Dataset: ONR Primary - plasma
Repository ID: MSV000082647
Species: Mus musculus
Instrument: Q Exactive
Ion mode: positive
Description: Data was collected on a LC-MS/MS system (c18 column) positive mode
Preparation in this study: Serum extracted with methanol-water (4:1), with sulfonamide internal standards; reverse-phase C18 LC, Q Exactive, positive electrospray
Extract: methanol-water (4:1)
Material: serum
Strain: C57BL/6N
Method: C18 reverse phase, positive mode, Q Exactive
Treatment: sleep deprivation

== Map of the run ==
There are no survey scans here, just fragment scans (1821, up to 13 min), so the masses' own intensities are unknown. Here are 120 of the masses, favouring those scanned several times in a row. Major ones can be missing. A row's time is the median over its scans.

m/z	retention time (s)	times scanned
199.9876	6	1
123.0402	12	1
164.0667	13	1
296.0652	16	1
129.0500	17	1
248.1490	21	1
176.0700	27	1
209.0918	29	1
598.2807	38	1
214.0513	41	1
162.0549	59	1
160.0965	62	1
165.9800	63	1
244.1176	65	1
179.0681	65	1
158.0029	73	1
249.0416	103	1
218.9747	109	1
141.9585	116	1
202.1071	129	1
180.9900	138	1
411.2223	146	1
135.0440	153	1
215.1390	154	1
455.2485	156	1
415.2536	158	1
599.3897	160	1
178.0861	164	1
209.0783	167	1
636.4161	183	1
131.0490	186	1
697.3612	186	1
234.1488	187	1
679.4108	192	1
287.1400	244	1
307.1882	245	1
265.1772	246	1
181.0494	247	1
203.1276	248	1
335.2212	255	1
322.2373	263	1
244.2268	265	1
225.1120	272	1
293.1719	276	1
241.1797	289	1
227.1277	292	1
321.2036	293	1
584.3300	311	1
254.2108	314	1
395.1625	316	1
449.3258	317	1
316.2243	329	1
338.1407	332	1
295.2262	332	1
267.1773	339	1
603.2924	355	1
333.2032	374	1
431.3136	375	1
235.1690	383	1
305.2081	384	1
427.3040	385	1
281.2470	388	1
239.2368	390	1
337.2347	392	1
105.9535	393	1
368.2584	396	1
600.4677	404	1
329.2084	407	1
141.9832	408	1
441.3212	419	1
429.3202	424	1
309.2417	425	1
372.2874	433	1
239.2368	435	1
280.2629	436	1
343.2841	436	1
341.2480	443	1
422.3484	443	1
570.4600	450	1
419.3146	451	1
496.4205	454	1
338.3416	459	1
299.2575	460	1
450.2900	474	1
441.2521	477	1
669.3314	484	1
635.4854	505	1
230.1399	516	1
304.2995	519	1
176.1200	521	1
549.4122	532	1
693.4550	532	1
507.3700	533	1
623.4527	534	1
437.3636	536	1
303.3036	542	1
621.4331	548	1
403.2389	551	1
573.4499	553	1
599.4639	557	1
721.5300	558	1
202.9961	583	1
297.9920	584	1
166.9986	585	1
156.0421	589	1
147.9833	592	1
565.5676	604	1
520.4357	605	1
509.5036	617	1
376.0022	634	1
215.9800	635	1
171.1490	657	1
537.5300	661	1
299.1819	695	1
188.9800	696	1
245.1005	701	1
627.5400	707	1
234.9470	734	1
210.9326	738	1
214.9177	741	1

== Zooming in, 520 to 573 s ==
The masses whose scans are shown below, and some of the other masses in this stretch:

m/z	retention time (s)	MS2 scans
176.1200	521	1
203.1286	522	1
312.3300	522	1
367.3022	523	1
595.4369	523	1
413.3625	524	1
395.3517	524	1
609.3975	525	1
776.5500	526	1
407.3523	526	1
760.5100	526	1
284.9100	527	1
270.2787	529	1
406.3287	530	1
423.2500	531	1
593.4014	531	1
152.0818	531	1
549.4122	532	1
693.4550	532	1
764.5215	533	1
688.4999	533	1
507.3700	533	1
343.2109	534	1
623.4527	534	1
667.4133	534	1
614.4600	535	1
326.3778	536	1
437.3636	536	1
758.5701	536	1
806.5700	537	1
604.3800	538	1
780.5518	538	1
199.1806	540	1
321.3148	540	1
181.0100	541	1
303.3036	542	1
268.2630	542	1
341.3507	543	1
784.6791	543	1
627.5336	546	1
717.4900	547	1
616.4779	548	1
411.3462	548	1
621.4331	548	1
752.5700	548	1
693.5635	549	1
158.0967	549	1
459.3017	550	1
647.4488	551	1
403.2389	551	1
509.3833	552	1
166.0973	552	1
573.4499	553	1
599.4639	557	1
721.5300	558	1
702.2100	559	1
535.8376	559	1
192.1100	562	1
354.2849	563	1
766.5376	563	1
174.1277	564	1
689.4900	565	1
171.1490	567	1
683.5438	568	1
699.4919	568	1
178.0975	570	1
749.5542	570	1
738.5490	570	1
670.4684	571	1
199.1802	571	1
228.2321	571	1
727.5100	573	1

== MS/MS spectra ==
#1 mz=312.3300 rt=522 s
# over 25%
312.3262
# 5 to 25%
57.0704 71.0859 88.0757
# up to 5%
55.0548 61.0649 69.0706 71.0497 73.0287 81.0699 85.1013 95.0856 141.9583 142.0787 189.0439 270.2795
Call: Low-mass fragments fit 95.0856 C7H11+, 88.0757 C4H10NO+, 85.1013 C6H13+, 81.0699 C6H9+, 73.0287 C3H5O2+, 71.0859 C5H11+, 71.0497 C4H7O+, 57.0704 C4H9+. No formula scored well. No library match.

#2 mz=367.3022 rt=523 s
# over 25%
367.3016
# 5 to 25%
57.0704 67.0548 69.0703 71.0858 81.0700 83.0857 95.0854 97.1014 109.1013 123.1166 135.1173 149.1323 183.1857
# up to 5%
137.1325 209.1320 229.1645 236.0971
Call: Low-mass fragments fit 149.1323 C11H17+, 137.1325 C10H17+, 135.1173 C10H15+, 123.1166 C9H15+, 109.1013 C8H13+, 97.1014 C7H13+, 95.0854 C7H11+, 83.0857 C6H11+, 81.0700 C6H9+, 71.0858 C5H11+, 69.0703 C5H9+, 57.0704 C4H9+. No formula scored well. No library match.

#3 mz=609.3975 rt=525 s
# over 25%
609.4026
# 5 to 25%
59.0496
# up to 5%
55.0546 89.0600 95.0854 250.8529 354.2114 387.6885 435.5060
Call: Low-mass fragments fit 95.0854 C7H11+, 89.0600 C4H9O2+, 59.0496 C3H7O+, 55.0546 C4H7+. Often a marker: 89.0600 (polyethylene glycol unit); isomers are possible. No formula scored well. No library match.

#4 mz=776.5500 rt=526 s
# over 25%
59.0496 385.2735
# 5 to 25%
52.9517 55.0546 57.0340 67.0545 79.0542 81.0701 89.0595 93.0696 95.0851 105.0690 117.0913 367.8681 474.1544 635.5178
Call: Low-mass fragments fit 117.0913 C6H13O2+, 95.0851 C7H11+, 93.0696 C7H9+, 89.0595 C4H9O2+, 81.0701 C6H9+, 79.0542 C6H7+, 67.0545 C5H7+, 59.0496 C3H7O+, 57.0340 C3H5O+, 55.0546 C4H7+. No formula scored well. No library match.

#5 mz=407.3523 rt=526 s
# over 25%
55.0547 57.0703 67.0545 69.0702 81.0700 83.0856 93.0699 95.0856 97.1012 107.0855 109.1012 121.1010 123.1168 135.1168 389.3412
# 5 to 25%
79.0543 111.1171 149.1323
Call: The ion is C26H47O3+.
Peak assignments: 55.0547 = C4H7+ | 57.0703 = C4H9+ | 67.0545 = C5H7+ | 69.0702 = C5H9+ | 79.0543 = C6H7+ | 81.0700 = C6H9+ | 83.0856 = C6H11+ | 93.0699 = C7H9+ | 95.0856 = C7H11+ | 97.1012 = C7H13+ | 107.0855 = C8H11+ | 109.1012 = C8H13+ | 111.1171 = C8H15+ | 121.1010 = C9H13+ | 123.1168 = C9H15+ | 135.1168 = C10H15+ | 149.1323 = C11H17+ | 389.3412 = C26H45O2+ (loss of H2O)

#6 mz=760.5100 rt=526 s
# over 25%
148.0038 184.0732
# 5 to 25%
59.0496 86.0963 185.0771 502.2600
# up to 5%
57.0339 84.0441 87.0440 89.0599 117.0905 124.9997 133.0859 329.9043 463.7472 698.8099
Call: Low-mass fragments fit 86.0963 C5H12N+, 59.0496 C3H7O+. No formula scored well. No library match.

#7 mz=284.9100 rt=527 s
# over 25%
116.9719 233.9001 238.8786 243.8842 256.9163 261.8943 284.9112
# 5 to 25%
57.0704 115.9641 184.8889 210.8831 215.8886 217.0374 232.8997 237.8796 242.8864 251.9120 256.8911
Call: Reads as inorganic or metal-containing ion.

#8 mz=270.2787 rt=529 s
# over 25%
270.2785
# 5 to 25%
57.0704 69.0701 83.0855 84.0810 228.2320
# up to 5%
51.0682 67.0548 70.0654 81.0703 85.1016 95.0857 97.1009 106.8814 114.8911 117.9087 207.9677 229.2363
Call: C17H36NO+; most likely C17H35NO as [M+H]+. No structure assigned.
Peak assignments: 57.0704 = C4H9+ | 67.0548 = C5H7+ | 69.0701 = C5H9+ | 70.0654 = C4H8N+ | 81.0703 = C6H9+ | 83.0855 = C6H11+ | 84.0810 = C5H10N+ | 85.1016 = C6H13+ | 95.0857 = C7H11+ | 97.1009 = C7H13+ | 228.2320 = C14H30NO+ (loss of C3H6) | 270.2785 = C17H36NO+ (precursor)

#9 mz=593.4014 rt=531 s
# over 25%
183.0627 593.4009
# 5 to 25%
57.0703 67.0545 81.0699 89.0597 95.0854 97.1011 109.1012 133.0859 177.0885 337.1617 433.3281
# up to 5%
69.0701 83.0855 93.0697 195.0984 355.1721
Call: C32H58NaO8+; most likely C32H58O8 as [M+Na]+. No structure assigned.
Peak assignments: 57.0703 = C4H9+ | 67.0545 = C5H7+ | 69.0701 = C5H9+ | 81.0699 = C6H9+ | 83.0855 = C6H11+ | 93.0697 = C7H9+ | 95.0854 = C7H11+ | 97.1011 = C7H13+ | 109.1012 = C8H13+ | 177.0885 = C9H14NaO2+ | 183.0627 = C7H12NaO4+ | 195.0984 = C9H16NaO3+ | 337.1617 = C16H26NaO6+ | 355.1721 = C16H28NaO7+ | 433.3281 = C25H46NaO4+ | 593.4009 = C32H58NaO8+ (precursor)

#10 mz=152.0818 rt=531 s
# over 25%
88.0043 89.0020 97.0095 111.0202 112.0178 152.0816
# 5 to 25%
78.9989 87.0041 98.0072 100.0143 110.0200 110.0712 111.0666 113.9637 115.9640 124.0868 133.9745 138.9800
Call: Ion formula probably C7H10N3O+. The call may need more than this one scan. Some main peaks are unassigned, so the spectrum may be mixed.

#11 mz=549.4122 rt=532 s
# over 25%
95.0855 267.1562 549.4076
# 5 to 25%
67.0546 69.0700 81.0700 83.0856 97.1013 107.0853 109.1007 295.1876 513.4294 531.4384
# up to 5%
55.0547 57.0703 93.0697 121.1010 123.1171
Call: Low-mass fragments fit 123.1171 C9H15+, 121.1010 C9H13+, 109.1007 C8H13+, 107.0853 C8H11+, 97.1013 C7H13+, 95.0855 C7H11+, 93.0697 C7H9+, 83.0856 C6H11+, 81.0700 C6H9+, 69.0700 C5H9+, 67.0546 C5H7+, 57.0703 C4H9+, 55.0547 C4H7+. No formula scored well. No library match.

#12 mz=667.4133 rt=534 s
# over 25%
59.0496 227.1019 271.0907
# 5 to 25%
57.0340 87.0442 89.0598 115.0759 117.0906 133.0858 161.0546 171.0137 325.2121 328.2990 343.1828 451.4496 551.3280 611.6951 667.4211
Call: Low-mass fragments fit 133.0858 C6H13O3+, 117.0906 C6H13O2+, 115.0759 C6H11O2+, 89.0598 C4H9O2+, 87.0442 C4H7O2+, 59.0496 C3H7O+, 57.0340 C3H5O+. Often a marker: 89.0598 (polyethylene glycol unit); isomers are possible. No formula scored well. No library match.

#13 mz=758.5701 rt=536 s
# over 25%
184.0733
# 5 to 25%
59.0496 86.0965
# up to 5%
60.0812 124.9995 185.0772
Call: Lipid: PC 34:2 (C42H80NO8P, [M+H]+).
Peak assignments: 59.0496 = C3H7O+ | 86.0965 = C5H12N+ | 184.0733 = C5H15NO4P+

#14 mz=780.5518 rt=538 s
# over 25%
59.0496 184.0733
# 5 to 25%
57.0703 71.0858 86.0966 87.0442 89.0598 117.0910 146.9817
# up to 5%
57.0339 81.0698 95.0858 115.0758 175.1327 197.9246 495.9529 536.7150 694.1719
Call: Appears at about the same time as scan 13, and the two masses fit one molecule, C42H80NO8P, as [M+H]+ there and [M+Na]+ here. So this ion is probably C42H80NNaO8P+.
Peak assignments: 57.0703 = C4H9+ | 59.0496 = C3H7O+ | 71.0858 = C5H11+ | 86.0966 = C5H12N+ | 87.0442 = C4H7O2+ | 115.0758 = C6H11O2+ | 117.0910 = C6H13O2+ | 146.9817 = C2H5NaO4P+ | 175.1327 = C9H19O3+

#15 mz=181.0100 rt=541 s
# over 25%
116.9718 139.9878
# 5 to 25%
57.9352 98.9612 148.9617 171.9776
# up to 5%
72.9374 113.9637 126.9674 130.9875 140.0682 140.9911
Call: Reads as inorganic or metal-containing ion.

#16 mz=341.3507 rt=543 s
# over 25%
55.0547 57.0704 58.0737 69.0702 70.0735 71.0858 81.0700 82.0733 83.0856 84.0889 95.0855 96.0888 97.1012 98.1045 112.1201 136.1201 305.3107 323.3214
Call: Low-mass fragments fit 97.1012 C7H13+, 95.0855 C7H11+, 83.0856 C6H11+, 81.0700 C6H9+, 71.0858 C5H11+, 69.0702 C5H9+, 57.0704 C4H9+, 55.0547 C4H7+. No formula scored well. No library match.

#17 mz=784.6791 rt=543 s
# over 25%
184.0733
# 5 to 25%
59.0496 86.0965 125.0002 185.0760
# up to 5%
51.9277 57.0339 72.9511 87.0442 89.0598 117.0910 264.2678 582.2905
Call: Low-mass fragments fit 86.0965 C5H12N+, 59.0496 C3H7O+. No formula scored well. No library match.

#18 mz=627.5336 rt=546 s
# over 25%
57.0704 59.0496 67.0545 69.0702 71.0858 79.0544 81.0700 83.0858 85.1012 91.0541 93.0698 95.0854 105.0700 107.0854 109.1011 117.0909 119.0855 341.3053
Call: Ion formula probably C41H71O4+.
Peak assignments: 57.0704 = C4H9+ | 59.0496 = C3H7O+ | 67.0545 = C5H7+ | 69.0702 = C5H9+ | 71.0858 = C5H11+ | 79.0544 = C6H7+ | 81.0700 = C6H9+ | 83.0858 = C6H11+ | 85.1012 = C6H13+ | 91.0541 = C7H7+ | 93.0698 = C7H9+ | 95.0854 = C7H11+ | 105.0700 = C8H9+ | 107.0854 = C8H11+ | 109.1011 = C8H13+ | 117.0909 = C6H13O2+ | 119.0855 = C9H11+ | 341.3053 = C21H41O3+

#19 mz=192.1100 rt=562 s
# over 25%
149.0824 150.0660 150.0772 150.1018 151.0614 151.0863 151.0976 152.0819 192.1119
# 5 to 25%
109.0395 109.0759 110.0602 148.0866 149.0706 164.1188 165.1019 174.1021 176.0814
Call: Low-mass fragments fit 151.0976 C7H11N4+, 150.0772 C6H8N5+, 149.0824 C7H9N4+, 148.0866 C8H10N3+, 110.0602 C6H8NO+, 109.0759 C6H9N2+. No formula scored well. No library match.

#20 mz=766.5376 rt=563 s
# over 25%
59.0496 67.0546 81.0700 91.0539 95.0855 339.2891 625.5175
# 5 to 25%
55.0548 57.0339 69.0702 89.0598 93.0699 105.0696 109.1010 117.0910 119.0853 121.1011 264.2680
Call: [M+H]+ of PE 38:5, C43H76NO8P.
Peak assignments: 55.0548 = C4H7+ | 57.0339 = C3H5O+ | 59.0496 = C3H7O+ | 67.0546 = C5H7+ | 69.0702 = C5H9+ | 81.0700 = C6H9+ | 91.0539 = C7H7+ | 93.0699 = C7H9+ | 95.0855 = C7H11+ | 105.0696 = C8H9+ | 109.1010 = C8H13+ | 117.0910 = C6H13O2+ | 119.0853 = C9H11+ | 121.1011 = C9H13+ | 264.2680 = C18H34N+ | 339.2891 = C21H39O3+

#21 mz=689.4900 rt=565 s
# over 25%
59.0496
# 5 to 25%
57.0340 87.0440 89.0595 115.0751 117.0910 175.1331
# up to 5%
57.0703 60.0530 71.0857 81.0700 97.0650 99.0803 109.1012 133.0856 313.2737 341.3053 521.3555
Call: Formula candidates: C41H70O6P+ 0.62. If right, neutral C41H69O6P, [M+H]+. Assuming C41H70O6P+: peaks explained: 313.2737 C19H37O3+, 175.1331 C9H19O3+, 117.0910 C6H13O2+, 115.0751 C6H11O2+, 99.0803 C6H11O+, 87.0440 C4H7O2+, 71.0857 C5H11+, 59.0496 C3H7O+, 57.0340 C3H5O+. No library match.

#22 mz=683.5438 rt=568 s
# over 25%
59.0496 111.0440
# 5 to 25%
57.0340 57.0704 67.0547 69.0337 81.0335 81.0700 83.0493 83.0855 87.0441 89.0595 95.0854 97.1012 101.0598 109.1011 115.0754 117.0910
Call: Formula candidates: C40H75O8+ 0.57. If right, neutral C40H74O8, [M+H]+. Assuming C40H75O8+: assigned ions: 117.0910 C6H13O2+, 115.0754 C6H11O2+, 111.0440 C6H7O2+, 109.1011 C8H13+, 101.0598 C5H9O2+, 97.1012 C7H13+, 95.0854 C7H11+, 87.0441 C4H7O2+, 83.0855 C6H11+, 83.0493 C5H7O+, 81.0700 C6H9+, 81.0335 C5H5O+, 69.0337 C4H5O+, 67.0547 C5H7+, 59.0496 C3H7O+, 57.0704 C4H9+, 57.0340 C3H5O+. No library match.

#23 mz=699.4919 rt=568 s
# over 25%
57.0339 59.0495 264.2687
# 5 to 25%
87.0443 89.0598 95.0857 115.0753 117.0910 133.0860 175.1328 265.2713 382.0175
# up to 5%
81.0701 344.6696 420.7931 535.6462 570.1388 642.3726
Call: Low-mass fragments fit 133.0860 C6H13O3+, 117.0910 C6H13O2+, 115.0753 C6H11O2+, 95.0857 C7H11+, 89.0598 C4H9O2+, 87.0443 C4H7O2+, 59.0495 C3H7O+, 57.0339 C3H5O+. No formula scored well. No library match.

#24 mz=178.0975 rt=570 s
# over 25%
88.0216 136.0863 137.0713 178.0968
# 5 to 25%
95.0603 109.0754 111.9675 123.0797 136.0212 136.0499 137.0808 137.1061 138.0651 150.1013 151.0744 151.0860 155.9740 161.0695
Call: Ion formula probably C9H12N3O+.

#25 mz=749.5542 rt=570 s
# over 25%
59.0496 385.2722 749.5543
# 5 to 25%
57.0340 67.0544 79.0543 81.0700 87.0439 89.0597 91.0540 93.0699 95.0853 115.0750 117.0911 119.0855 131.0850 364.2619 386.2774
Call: Formula candidates: C44H77O9+ 0.57. If right, neutral C44H76O9, [M+H]+. Assuming C44H77O9+: peaks explained: 385.2722 C25H37O3+, 131.0850 C10H11+, 119.0855 C9H11+, 117.0911 C6H13O2+, 115.0750 C6H11O2+, 95.0853 C7H11+, 93.0699 C7H9+, 91.0540 C7H7+, 87.0439 C4H7O2+, 81.0700 C6H9+, 79.0543 C6H7+, 67.0544 C5H7+, 59.0496 C3H7O+, 57.0340 C3H5O+. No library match.

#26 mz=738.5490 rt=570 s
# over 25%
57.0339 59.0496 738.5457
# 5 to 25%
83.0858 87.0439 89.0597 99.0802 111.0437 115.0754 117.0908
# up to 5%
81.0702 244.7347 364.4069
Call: Formula candidates: C42H76NO9+ 0.51. If right, neutral C42H75NO9, [M+H]+. Assuming C42H76NO9+: peaks explained: 117.0908 C6H13O2+, 115.0754 C6H11O2+, 111.0437 C6H7O2+, 99.0802 C6H11O+, 87.0439 C4H7O2+, 83.0858 C6H11+, 81.0702 C6H9+, 59.0496 C3H7O+, 57.0339 C3H5O+. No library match.

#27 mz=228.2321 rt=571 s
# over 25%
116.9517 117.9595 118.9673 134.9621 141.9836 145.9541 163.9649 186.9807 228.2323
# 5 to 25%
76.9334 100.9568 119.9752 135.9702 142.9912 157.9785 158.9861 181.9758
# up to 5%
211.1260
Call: Reads as inorganic or metal-containing ion.

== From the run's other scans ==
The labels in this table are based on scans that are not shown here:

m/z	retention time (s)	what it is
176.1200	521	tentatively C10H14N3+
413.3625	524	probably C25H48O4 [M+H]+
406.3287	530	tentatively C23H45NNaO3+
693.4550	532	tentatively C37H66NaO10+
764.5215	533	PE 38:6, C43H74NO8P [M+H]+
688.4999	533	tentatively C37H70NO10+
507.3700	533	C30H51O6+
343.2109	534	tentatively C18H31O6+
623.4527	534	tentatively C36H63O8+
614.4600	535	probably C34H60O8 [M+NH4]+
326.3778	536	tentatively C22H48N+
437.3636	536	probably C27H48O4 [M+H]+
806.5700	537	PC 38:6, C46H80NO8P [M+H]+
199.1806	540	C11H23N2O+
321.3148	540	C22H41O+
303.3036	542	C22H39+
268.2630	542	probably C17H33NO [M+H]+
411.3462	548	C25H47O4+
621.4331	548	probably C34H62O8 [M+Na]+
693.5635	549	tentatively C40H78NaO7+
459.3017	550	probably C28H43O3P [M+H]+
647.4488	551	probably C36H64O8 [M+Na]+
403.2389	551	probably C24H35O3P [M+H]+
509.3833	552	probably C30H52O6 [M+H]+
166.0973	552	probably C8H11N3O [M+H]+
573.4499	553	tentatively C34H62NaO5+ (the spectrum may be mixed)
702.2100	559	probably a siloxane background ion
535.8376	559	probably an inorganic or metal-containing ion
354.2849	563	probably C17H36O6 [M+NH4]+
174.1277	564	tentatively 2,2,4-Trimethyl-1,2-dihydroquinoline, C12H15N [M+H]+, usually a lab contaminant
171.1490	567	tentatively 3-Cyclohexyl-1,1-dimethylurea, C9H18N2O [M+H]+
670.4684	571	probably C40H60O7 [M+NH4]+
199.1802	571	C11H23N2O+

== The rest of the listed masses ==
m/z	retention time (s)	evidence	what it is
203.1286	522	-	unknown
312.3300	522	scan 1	unknown
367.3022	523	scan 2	unknown
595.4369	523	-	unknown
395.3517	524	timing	probably [M+H-H2O]+ of the molecule that gives 413.3625 (C25H48O4)
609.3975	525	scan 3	unknown
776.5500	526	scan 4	unknown
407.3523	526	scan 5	C26H47O3+
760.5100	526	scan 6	unknown
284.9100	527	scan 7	probably an inorganic or metal-containing ion
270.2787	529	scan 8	probably C17H35NO [M+H]+
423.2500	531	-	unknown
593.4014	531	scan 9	probably C32H58O8 [M+Na]+
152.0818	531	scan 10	tentatively C7H10N3O+ (the spectrum may be mixed)
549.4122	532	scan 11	unknown
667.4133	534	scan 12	unknown
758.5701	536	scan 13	PC 34:2, C42H80NO8P [M+H]+
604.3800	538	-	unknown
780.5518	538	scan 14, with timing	probably [M+Na]+ of the molecule that gives 758.5701 (PC 34:2)
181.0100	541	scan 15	probably an inorganic or metal-containing ion
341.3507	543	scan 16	unknown
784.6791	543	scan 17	unknown
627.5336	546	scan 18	tentatively C41H71O4+
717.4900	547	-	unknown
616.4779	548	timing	probably [M+NH4]+ of the molecule that gives 621.4331 (C34H62O8)
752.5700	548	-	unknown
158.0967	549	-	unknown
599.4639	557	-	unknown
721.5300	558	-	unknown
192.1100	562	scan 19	unknown
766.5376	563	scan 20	PE 38:5, C43H76NO8P [M+H]+
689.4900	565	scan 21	unknown
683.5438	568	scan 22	unknown
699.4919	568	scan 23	unknown
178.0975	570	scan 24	tentatively C9H12N3O+
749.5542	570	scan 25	unknown
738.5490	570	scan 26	unknown
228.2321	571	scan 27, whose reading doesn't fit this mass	unknown
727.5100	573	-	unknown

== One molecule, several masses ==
- At 524 s, 2 masses probably come from one molecule, C25H48O4: 413.3625 [M+H]+ and 395.3517 [M+H-H2O]+.
- At 536 s, 2 masses probably come from one molecule, PC 34:2 (C42H80NO8P): 758.5701 [M+H]+ and 780.5518 [M+Na]+.
- At 548 s, 2 masses probably come from one molecule, C34H62O8: 621.4331 [M+Na]+ and 616.4779 [M+NH4]+.